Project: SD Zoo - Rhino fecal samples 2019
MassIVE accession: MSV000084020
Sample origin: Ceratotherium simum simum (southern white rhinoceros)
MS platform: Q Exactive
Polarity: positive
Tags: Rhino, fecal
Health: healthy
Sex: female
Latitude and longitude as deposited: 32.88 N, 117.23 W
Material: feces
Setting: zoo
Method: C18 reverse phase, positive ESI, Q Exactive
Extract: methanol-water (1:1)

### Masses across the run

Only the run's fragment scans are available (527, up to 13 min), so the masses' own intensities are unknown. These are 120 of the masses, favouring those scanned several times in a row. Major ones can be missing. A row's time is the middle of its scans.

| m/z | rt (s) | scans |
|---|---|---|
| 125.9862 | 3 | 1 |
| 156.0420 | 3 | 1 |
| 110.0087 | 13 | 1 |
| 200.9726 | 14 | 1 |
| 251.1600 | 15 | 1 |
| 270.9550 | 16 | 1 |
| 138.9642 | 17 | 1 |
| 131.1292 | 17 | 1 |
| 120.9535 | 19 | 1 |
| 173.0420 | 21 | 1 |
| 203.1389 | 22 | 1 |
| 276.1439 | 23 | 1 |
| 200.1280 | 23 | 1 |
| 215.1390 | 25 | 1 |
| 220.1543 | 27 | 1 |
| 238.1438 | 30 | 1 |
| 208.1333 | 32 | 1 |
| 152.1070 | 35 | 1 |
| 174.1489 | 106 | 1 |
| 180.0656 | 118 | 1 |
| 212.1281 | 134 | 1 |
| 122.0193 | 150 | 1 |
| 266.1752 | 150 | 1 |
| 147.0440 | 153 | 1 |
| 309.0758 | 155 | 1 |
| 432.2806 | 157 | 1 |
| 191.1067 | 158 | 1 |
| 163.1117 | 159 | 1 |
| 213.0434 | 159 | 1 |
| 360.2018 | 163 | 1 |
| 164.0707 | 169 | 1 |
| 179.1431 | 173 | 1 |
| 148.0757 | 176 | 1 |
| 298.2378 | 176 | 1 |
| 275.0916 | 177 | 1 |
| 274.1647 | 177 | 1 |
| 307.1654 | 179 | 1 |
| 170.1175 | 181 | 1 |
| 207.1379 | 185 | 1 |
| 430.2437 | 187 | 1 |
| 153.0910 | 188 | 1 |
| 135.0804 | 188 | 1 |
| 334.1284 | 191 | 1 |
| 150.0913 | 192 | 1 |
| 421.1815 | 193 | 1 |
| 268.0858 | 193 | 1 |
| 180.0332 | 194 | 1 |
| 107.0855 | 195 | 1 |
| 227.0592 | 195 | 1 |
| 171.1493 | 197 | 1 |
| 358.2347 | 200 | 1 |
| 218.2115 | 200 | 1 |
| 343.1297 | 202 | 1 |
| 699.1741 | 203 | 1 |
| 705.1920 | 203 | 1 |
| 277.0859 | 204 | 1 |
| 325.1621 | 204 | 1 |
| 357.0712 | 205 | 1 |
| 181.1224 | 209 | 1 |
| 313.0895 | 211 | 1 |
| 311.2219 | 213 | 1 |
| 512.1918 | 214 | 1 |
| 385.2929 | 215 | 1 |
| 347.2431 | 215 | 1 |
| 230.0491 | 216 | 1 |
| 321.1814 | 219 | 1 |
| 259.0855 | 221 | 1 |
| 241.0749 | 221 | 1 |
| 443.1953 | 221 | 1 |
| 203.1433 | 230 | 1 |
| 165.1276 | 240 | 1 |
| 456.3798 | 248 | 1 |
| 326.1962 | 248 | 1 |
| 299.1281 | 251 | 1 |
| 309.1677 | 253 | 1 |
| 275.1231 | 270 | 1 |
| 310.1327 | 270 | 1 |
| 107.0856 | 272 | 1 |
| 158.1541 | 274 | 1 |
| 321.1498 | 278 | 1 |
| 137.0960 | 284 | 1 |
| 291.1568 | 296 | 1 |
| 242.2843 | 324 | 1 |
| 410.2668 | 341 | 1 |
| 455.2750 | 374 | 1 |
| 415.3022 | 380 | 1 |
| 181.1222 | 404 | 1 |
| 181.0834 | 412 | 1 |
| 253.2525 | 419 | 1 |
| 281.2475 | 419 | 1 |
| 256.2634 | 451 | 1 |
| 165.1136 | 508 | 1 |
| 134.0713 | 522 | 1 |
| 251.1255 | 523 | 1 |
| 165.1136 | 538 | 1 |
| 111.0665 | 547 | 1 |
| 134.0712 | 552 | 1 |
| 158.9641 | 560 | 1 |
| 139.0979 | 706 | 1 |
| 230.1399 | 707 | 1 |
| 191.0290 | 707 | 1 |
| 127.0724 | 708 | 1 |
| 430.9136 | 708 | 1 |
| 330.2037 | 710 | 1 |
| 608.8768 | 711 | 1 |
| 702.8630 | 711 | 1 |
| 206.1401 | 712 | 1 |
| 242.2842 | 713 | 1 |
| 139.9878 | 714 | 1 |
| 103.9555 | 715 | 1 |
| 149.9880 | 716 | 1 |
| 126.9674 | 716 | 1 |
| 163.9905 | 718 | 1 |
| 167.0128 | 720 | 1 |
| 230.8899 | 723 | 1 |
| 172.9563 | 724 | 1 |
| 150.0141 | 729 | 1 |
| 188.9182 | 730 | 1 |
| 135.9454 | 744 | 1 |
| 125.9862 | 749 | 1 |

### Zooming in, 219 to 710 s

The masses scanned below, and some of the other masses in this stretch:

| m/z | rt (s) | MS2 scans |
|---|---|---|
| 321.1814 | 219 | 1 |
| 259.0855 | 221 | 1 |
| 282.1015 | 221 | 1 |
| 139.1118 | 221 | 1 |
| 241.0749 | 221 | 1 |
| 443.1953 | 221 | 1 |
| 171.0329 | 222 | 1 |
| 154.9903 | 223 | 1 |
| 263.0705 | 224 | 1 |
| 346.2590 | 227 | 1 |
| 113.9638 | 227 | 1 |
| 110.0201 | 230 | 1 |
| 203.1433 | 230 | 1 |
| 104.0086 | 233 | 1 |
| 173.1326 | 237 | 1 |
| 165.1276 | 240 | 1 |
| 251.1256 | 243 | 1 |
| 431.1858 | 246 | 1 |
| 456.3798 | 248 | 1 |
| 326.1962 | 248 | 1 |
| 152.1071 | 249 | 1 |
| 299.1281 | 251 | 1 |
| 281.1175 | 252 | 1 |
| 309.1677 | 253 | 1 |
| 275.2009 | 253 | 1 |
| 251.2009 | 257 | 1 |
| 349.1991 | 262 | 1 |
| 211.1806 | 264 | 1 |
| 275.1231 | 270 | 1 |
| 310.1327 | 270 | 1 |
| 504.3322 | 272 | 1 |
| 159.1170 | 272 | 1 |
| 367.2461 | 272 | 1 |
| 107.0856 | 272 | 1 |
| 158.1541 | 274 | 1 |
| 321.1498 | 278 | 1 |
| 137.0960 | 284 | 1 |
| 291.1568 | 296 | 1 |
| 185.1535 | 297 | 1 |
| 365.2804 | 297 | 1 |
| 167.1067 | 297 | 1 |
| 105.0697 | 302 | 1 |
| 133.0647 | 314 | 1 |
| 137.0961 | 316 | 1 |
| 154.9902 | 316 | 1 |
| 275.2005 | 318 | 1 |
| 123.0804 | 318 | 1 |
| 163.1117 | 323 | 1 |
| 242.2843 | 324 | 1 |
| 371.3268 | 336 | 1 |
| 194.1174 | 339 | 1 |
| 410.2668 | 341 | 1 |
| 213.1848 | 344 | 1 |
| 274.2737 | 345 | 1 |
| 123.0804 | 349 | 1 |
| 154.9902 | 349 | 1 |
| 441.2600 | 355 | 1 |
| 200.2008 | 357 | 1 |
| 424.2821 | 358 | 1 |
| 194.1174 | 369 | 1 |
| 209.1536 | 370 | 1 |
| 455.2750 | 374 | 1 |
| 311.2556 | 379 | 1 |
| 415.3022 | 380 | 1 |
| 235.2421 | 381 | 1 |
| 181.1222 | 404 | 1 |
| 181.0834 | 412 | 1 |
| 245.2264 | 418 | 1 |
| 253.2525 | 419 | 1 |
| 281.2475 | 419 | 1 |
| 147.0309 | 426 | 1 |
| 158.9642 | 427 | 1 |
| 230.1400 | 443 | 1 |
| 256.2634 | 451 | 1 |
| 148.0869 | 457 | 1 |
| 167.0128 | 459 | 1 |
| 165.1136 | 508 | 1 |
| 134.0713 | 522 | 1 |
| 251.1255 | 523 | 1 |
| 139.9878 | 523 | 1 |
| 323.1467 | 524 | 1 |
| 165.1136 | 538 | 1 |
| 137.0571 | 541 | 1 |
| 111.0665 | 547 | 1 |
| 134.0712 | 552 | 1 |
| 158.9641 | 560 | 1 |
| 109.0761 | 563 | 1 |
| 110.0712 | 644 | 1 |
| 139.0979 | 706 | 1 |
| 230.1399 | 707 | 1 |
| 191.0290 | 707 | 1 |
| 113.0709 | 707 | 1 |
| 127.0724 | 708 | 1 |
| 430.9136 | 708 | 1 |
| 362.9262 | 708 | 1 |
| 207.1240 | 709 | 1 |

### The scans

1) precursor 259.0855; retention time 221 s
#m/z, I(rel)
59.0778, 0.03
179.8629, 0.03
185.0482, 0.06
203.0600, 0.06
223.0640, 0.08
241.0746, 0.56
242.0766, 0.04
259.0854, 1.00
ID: Reads as metal adduct ion.

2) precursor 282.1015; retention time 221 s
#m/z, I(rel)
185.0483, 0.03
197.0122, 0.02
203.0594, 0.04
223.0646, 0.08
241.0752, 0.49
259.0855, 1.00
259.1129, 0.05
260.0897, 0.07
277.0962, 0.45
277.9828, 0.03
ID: Reads as metal adduct ion.

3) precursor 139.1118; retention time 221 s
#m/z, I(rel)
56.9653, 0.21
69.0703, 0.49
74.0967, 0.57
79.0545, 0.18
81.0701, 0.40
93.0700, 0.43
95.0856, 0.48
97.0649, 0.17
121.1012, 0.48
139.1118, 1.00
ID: Neutral losses: H2O to 121.1012, C3H6 to 97.0649, C2H6O to 93.0700. Peaks explained: 95.0856 C7H11+, 69.0703 C5H9+. The ion is C9H15O+.
Possible structures (probability):
- Trans,cis-2,6-Nonadienal, CCC=CCCC=CC=O as [M+H]+, p=0.10
- 4-Hydroxynonenal, CCCCCC(O)C=CC=O as [M+H-H2O]+, p=0.05
- 2-prop-2-enylcyclohexan-1-one, C=CCC1CCCCC1=O as [M+H]+, p=0.03
- not listed, p=0.82

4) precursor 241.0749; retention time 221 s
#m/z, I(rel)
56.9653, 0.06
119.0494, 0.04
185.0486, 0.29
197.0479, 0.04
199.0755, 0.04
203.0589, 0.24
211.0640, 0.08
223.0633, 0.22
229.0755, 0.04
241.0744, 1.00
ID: Neutral losses: H2O to 223.0633, CH2O to 211.0640.

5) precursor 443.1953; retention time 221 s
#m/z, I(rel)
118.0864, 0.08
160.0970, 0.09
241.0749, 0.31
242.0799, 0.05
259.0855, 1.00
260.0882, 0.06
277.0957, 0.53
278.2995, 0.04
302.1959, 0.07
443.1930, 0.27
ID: Small ions: 160.0970 C7H14NO3+, 118.0864 C5H12NO2+.

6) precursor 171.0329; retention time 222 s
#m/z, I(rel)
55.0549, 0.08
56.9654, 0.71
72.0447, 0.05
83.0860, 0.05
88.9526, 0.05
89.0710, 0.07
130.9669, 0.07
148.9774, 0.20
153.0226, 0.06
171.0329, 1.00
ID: Unassigned.

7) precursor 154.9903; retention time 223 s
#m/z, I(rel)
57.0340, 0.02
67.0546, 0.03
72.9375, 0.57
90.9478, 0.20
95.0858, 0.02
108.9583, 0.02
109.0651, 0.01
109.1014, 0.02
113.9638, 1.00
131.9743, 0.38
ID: Reads as inorganic or metal-containing ion.

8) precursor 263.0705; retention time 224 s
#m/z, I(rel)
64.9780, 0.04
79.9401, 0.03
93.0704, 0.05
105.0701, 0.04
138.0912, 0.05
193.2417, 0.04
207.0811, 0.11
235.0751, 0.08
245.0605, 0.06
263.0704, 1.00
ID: Neutral losses: H2O to 245.0605, CO to 235.0751. Fragment formulas: 245.0605 C17H9O2+, 235.0751 C16H11O2+, 207.0811 C15H11O+. Ion formula probably C17H11O3+.

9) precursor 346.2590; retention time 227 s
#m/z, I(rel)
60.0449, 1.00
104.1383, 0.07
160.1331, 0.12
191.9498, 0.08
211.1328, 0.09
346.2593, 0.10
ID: Ion formula probably C18H36NO5+.

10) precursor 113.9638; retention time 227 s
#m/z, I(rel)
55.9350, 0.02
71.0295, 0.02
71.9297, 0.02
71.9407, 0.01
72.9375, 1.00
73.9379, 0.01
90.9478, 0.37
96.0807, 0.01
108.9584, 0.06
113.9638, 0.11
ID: Likely iron adduct ion: FeC2H4NO+.

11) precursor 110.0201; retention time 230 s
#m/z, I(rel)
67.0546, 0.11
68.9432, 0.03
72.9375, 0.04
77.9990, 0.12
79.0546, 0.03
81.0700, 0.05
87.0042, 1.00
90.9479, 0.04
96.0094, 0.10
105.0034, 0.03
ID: Reads as inorganic or metal-containing ion. A better scan would help confirm this.

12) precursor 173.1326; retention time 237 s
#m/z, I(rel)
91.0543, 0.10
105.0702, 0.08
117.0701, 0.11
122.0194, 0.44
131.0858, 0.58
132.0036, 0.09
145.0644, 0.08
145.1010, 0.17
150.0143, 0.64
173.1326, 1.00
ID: Neutral losses: C2H4 to 145.1010, C3H6 to 131.0858, C4H8 to 117.0701, C5H8 to 105.0702. Fragments: 145.1010 C11H13+, 131.0858 C10H11+. The ion is C13H17+.

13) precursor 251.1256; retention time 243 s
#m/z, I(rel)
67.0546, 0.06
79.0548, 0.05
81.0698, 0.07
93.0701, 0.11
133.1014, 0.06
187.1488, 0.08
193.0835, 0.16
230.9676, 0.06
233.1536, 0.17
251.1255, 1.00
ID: Assigned product ions: 193.0835 C9H14NaO3+, 133.1014 C10H13+, 93.0701 C7H9+, 81.0698 C6H9+. Ion formula probably C12H20NaO4+.
Possible structures for C12H20O4 [M+Na]+ (probability):
- CC(=O)OCC1(C)CC1C1COC(C)(C)O1, p=0.12
- not listed, p=0.88

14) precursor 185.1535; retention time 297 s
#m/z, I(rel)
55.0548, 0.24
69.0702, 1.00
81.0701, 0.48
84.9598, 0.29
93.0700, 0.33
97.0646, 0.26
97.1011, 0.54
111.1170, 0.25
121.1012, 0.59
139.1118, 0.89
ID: Assigned ions: 139.1118 C9H15O+, 121.1012 C9H13+, 97.1011 C7H13+, 93.0700 C7H9+, 81.0701 C6H9+, 69.0702 C5H9+. The ion is C11H21O2+. Class: Fatty Acyls.

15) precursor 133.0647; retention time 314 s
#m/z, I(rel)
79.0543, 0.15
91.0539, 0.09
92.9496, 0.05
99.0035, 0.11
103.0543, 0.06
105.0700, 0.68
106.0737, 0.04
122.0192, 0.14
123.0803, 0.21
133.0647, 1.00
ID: Neutral losses: CO to 105.0700, C2H2O to 91.0539. The ion is C9H9O+. A better scan would help confirm this.

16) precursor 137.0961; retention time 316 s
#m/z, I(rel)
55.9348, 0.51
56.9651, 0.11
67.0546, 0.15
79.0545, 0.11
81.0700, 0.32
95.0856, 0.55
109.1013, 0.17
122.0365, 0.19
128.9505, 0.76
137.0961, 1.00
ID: Neutral losses: CO to 109.1013, C2H2O to 95.0856. The ion is C9H13O+.

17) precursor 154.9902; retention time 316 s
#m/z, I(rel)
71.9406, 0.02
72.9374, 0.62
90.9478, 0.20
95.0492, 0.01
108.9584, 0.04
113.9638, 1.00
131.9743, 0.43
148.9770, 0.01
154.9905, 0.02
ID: Reads as inorganic or metal-containing ion.

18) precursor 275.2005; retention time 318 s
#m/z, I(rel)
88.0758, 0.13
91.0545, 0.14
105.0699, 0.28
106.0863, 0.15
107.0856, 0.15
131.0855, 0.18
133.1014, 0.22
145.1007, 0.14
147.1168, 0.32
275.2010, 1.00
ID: The ion is C18H27O2+. A better scan would help confirm this.

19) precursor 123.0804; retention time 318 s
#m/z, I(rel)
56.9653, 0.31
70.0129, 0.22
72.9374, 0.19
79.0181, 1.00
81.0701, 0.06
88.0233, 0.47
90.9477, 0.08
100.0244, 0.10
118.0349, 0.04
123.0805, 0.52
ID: Assigned ions: 81.0701 C6H9+, 79.0181 C5H3O+. Ion C8H11O+, likely [M+H]+ of C8H10O; structure open.

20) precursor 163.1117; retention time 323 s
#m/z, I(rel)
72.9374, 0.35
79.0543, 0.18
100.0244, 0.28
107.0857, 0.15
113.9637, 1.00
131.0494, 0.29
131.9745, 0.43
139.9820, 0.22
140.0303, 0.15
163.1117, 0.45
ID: Peaks explained: 107.0857 C8H11+, 79.0543 C6H7+. Ion formula probably C11H15O+. Much of the strong signal is not assigned to this ion.

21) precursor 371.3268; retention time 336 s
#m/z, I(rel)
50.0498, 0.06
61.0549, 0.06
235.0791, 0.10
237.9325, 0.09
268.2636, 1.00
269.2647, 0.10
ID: Ion formula probably C21H43N2O3+.

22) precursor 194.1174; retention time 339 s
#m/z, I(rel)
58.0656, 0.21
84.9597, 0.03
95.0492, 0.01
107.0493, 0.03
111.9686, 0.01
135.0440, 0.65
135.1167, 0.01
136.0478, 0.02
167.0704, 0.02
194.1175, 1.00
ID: Neutral losses: C3H9N to 135.0440. Assigned ions: 135.0440 C8H7O2+, 58.0656 C3H8N+. Tentatively (4-carboxyphenyl)methyl-trimethylazanium, C[N+](C)(C)Cc1ccc(C(=O)O)cc1 (C11H16NO2, [M]+).
Possible structures for C11H16NO2 [M]+ (probability):
- (4-carboxyphenyl)methyl-trimethylazanium, C[N+](C)(C)Cc1ccc(C(=O)O)cc1, p=0.57
- (3-carboxyphenyl)methyl-trimethylazanium, C[N+](C)(C)Cc1cccc(C(=O)O)c1, p=0.06
- not listed, p=0.37

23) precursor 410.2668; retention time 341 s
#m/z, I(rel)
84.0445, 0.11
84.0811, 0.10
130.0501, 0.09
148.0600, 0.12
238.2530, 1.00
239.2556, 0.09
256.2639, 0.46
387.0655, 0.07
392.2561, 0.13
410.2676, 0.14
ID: Neutral losses: H2O to 392.2561. Peaks explained: 392.2561 C19H39NO5P+, 256.2639 C16H34NO+, 238.2530 C16H32N+. Probably LPE O-14:1, C19H40NO6P, as [M+H]+.

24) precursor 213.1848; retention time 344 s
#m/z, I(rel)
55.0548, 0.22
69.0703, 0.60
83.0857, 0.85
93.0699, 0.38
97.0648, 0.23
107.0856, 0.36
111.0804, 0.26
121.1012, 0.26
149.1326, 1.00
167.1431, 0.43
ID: Fragment formulas: 167.1431 C11H19O+, 149.1326 C11H17+, 107.0856 C8H11+, 93.0699 C7H9+, 83.0857 C6H11+, 69.0703 C5H9+. The ion is C13H25O2+.

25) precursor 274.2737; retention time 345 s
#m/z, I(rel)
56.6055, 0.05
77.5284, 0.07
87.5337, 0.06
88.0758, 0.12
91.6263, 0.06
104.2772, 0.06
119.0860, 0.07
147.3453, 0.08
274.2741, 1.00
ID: The ion is C16H36NO2+. A better scan would help confirm this.

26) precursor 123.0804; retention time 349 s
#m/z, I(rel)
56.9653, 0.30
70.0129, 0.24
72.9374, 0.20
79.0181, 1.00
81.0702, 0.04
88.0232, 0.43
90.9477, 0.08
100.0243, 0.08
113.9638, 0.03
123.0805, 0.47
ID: Peaks explained: 81.0702 C6H9+, 79.0181 C5H3O+. Ion C8H11O+, likely [M+H]+ of C8H10O; structure open.

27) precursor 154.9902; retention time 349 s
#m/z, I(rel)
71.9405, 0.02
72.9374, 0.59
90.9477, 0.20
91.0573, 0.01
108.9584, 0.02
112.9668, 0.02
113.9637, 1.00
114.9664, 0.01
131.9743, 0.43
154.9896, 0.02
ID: Reads as inorganic or metal-containing ion.

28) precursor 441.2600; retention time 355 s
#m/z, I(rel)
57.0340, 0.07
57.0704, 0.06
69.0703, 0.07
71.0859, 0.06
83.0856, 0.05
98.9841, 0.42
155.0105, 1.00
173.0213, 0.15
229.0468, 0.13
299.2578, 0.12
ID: Assigned ions: 155.0105 C3H8O5P+, 98.9841 H4O4P+. Tentatively the lipid LPG O-14:1 (C20H41O8P, [M+H]+).

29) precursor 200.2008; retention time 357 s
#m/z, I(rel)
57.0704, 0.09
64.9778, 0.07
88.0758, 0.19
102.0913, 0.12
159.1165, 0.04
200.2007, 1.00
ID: [M+H]+ of C12H25NO; probably Dodecanamide, CCCCCCCCCCCC(N)=O or a near isomer.

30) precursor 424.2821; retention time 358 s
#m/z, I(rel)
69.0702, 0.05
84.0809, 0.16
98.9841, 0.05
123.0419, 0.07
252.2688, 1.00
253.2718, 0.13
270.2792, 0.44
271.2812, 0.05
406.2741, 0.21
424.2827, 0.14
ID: Peaks explained: 270.2792 C17H36NO+, 252.2688 C17H34N+, 84.0809 C5H10N+, 69.0702 C5H9+. Ion C20H43NO6P+, likely [M+H]+ of C20H42NO6P; structure open. Class: Glycerophospholipids.

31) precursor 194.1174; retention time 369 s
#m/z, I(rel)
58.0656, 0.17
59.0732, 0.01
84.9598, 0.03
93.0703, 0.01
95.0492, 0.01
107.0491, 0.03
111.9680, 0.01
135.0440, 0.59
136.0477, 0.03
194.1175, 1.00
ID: Neutral losses: C3H9N to 135.0440. Fragment formulas: 135.0440 C8H7O2+, 107.0491 C7H7O+, 58.0656 C3H8N+. Tentatively (4-carboxyphenyl)methyl-trimethylazanium, C[N+](C)(C)Cc1ccc(C(=O)O)cc1 (C11H16NO2, [M]+).
Possible structures for C11H16NO2 [M]+ (probability):
- (4-carboxyphenyl)methyl-trimethylazanium, C[N+](C)(C)Cc1ccc(C(=O)O)cc1, p=0.57
- (3-carboxyphenyl)methyl-trimethylazanium, C[N+](C)(C)Cc1cccc(C(=O)O)c1, p=0.06
- not listed, p=0.37

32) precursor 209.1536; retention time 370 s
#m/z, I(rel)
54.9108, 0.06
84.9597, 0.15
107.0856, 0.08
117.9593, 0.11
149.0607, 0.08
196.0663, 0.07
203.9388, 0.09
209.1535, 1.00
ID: The ion is C13H21O2+. A better scan would help confirm this.

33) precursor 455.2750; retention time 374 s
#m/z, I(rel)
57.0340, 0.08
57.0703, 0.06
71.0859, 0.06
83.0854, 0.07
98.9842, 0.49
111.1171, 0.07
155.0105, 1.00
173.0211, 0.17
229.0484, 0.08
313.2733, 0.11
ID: Assigned ions: 155.0105 C3H8O5P+, 98.9842 H4O4P+. Tentatively the lipid LPG O-15:1 (C21H43O8P, [M+H]+).

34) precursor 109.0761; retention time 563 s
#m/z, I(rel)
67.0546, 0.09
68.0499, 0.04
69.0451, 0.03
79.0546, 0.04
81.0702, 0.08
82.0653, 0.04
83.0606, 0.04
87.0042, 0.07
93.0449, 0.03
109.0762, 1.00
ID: Assigned ions: 83.0606 C4H7N2+, 67.0546 C5H7+. The ion is C6H9N2+.

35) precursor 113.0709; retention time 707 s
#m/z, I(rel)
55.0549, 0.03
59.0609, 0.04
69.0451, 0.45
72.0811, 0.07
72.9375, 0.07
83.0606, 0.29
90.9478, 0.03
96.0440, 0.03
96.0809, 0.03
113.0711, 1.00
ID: Peaks explained: 83.0606 C4H7N2+, 69.0451 C3H5N2+, 59.0609 C2H7N2+. The ion is C5H9N2O+.

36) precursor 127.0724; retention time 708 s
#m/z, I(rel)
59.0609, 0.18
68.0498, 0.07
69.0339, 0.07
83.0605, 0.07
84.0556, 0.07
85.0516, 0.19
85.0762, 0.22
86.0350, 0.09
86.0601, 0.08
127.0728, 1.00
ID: Small ions: 86.0601 C4H8NO+, 85.0762 C4H9N2+, 84.0556 C3H6N3+, 83.0605 C4H7N2+, 59.0609 C2H7N2+.

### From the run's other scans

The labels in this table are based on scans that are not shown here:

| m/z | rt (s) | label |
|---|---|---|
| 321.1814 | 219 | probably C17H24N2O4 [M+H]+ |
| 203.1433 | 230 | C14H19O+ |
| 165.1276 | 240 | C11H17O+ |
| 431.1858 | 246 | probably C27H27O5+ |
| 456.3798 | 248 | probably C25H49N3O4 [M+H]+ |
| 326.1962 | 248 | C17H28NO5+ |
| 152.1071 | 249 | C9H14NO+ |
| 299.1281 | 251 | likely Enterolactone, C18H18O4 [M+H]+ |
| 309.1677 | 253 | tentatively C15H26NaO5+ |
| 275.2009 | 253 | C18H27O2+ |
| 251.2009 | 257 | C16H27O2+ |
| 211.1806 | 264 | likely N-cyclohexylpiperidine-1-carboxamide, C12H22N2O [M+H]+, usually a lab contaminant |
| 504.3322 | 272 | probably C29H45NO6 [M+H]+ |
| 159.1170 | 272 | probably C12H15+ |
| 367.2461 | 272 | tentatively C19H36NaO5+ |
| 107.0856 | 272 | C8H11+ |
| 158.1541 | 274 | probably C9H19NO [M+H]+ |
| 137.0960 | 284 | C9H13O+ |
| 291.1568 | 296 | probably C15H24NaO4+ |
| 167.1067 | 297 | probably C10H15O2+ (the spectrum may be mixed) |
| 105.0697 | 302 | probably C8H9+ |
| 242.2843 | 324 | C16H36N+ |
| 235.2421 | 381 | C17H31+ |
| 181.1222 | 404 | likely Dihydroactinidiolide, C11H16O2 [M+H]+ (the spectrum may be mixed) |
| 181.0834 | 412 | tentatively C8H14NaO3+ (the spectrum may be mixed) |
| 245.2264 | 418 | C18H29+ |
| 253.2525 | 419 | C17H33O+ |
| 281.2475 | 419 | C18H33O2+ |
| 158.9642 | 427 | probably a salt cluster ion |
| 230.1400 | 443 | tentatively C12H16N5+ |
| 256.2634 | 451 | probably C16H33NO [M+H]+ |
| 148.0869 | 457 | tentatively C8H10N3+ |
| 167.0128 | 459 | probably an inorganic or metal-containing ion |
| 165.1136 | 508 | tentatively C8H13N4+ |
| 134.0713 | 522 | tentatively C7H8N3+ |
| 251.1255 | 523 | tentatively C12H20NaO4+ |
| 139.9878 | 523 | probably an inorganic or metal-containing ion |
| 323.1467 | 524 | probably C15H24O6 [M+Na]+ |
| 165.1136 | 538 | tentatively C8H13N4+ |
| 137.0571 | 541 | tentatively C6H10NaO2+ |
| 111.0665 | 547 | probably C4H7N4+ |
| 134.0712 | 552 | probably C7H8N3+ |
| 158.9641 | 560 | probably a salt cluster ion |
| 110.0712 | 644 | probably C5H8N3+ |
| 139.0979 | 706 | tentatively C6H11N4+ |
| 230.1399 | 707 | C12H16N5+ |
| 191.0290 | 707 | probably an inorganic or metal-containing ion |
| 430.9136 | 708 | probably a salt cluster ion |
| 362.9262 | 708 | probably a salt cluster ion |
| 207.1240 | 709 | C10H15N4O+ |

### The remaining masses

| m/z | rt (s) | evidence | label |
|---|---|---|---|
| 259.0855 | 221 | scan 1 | probably a metal adduct ion |
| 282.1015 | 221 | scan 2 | probably a metal adduct ion |
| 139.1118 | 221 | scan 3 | C9H15O+ |
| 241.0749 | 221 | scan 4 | unknown |
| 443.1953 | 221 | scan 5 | unknown |
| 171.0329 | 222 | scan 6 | unknown |
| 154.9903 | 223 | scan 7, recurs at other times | probably an inorganic or metal-containing ion (perhaps background, or a peak's tail) |
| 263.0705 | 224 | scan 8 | tentatively C17H11O3+ |
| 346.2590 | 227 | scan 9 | tentatively C18H36NO5+ |
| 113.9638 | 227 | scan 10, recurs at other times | probably an iron adduct ion (perhaps background, or a peak's tail) |
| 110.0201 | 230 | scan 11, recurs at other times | probably an inorganic or metal-containing ion (perhaps background, or a peak's tail) |
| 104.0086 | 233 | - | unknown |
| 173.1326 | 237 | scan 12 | probably C13H17+ |
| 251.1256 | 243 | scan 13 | tentatively C12H20NaO4+ |
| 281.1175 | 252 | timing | probably [M+H-H2O]+ of the molecule that gives 299.1281 (likely Enterolactone) |
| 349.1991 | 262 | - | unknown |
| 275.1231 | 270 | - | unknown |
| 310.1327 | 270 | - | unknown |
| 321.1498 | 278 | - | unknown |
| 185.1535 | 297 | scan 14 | C11H21O2+ |
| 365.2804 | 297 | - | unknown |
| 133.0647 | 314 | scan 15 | probably C9H9O+ |
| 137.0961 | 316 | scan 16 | probably C9H13O+ |
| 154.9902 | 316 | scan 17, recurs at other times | probably an inorganic or metal-containing ion (perhaps background, or a peak's tail) |
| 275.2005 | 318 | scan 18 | probably C18H27O2+ |
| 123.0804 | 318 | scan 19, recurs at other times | probably C8H10O [M+H]+ (perhaps background, or a peak's tail) |
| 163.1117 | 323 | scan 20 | tentatively C11H15O+ (the spectrum may be mixed) |
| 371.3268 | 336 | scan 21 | tentatively C21H43N2O3+ |
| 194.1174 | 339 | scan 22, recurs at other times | tentatively (4-carboxyphenyl)methyl-trimethylazanium, C11H16NO2 [M]+, usually a lab contaminant (perhaps background, or a peak's tail) |
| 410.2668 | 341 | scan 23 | likely LPE O-14:1, C19H40NO6P [M+H]+ |
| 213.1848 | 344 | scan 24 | C13H25O2+ |
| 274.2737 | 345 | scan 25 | probably C16H36NO2+ |
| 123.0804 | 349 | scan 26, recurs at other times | probably C8H10O [M+H]+ (perhaps background, or a peak's tail) |
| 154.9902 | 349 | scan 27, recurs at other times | probably an inorganic or metal-containing ion (perhaps background, or a peak's tail) |
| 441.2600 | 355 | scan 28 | tentatively LPG O-14:1, C20H41O8P [M+H]+ |
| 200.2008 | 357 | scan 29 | likely Dodecanamide or an isomer, C12H25NO [M+H]+, usually a lab contaminant |
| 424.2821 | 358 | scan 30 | probably C20H42NO6P [M+H]+ |
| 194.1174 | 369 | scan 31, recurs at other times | tentatively (4-carboxyphenyl)methyl-trimethylazanium, C11H16NO2 [M]+, usually a lab contaminant (perhaps background, or a peak's tail) |
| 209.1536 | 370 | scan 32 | probably C13H21O2+ |
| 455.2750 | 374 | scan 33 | tentatively LPG O-15:1, C21H43O8P [M+H]+ |
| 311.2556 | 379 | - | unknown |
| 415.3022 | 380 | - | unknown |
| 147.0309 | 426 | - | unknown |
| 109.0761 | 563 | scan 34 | C6H9N2+ |
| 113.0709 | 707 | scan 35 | C5H9N2O+ |
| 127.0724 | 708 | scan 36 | unknown |

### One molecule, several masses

- At 251 s, 2 masses probably come from one molecule, likely Enterolactone (C18H18O4): 299.1281 [M+H]+ and 281.1175 [M+H-H2O]+.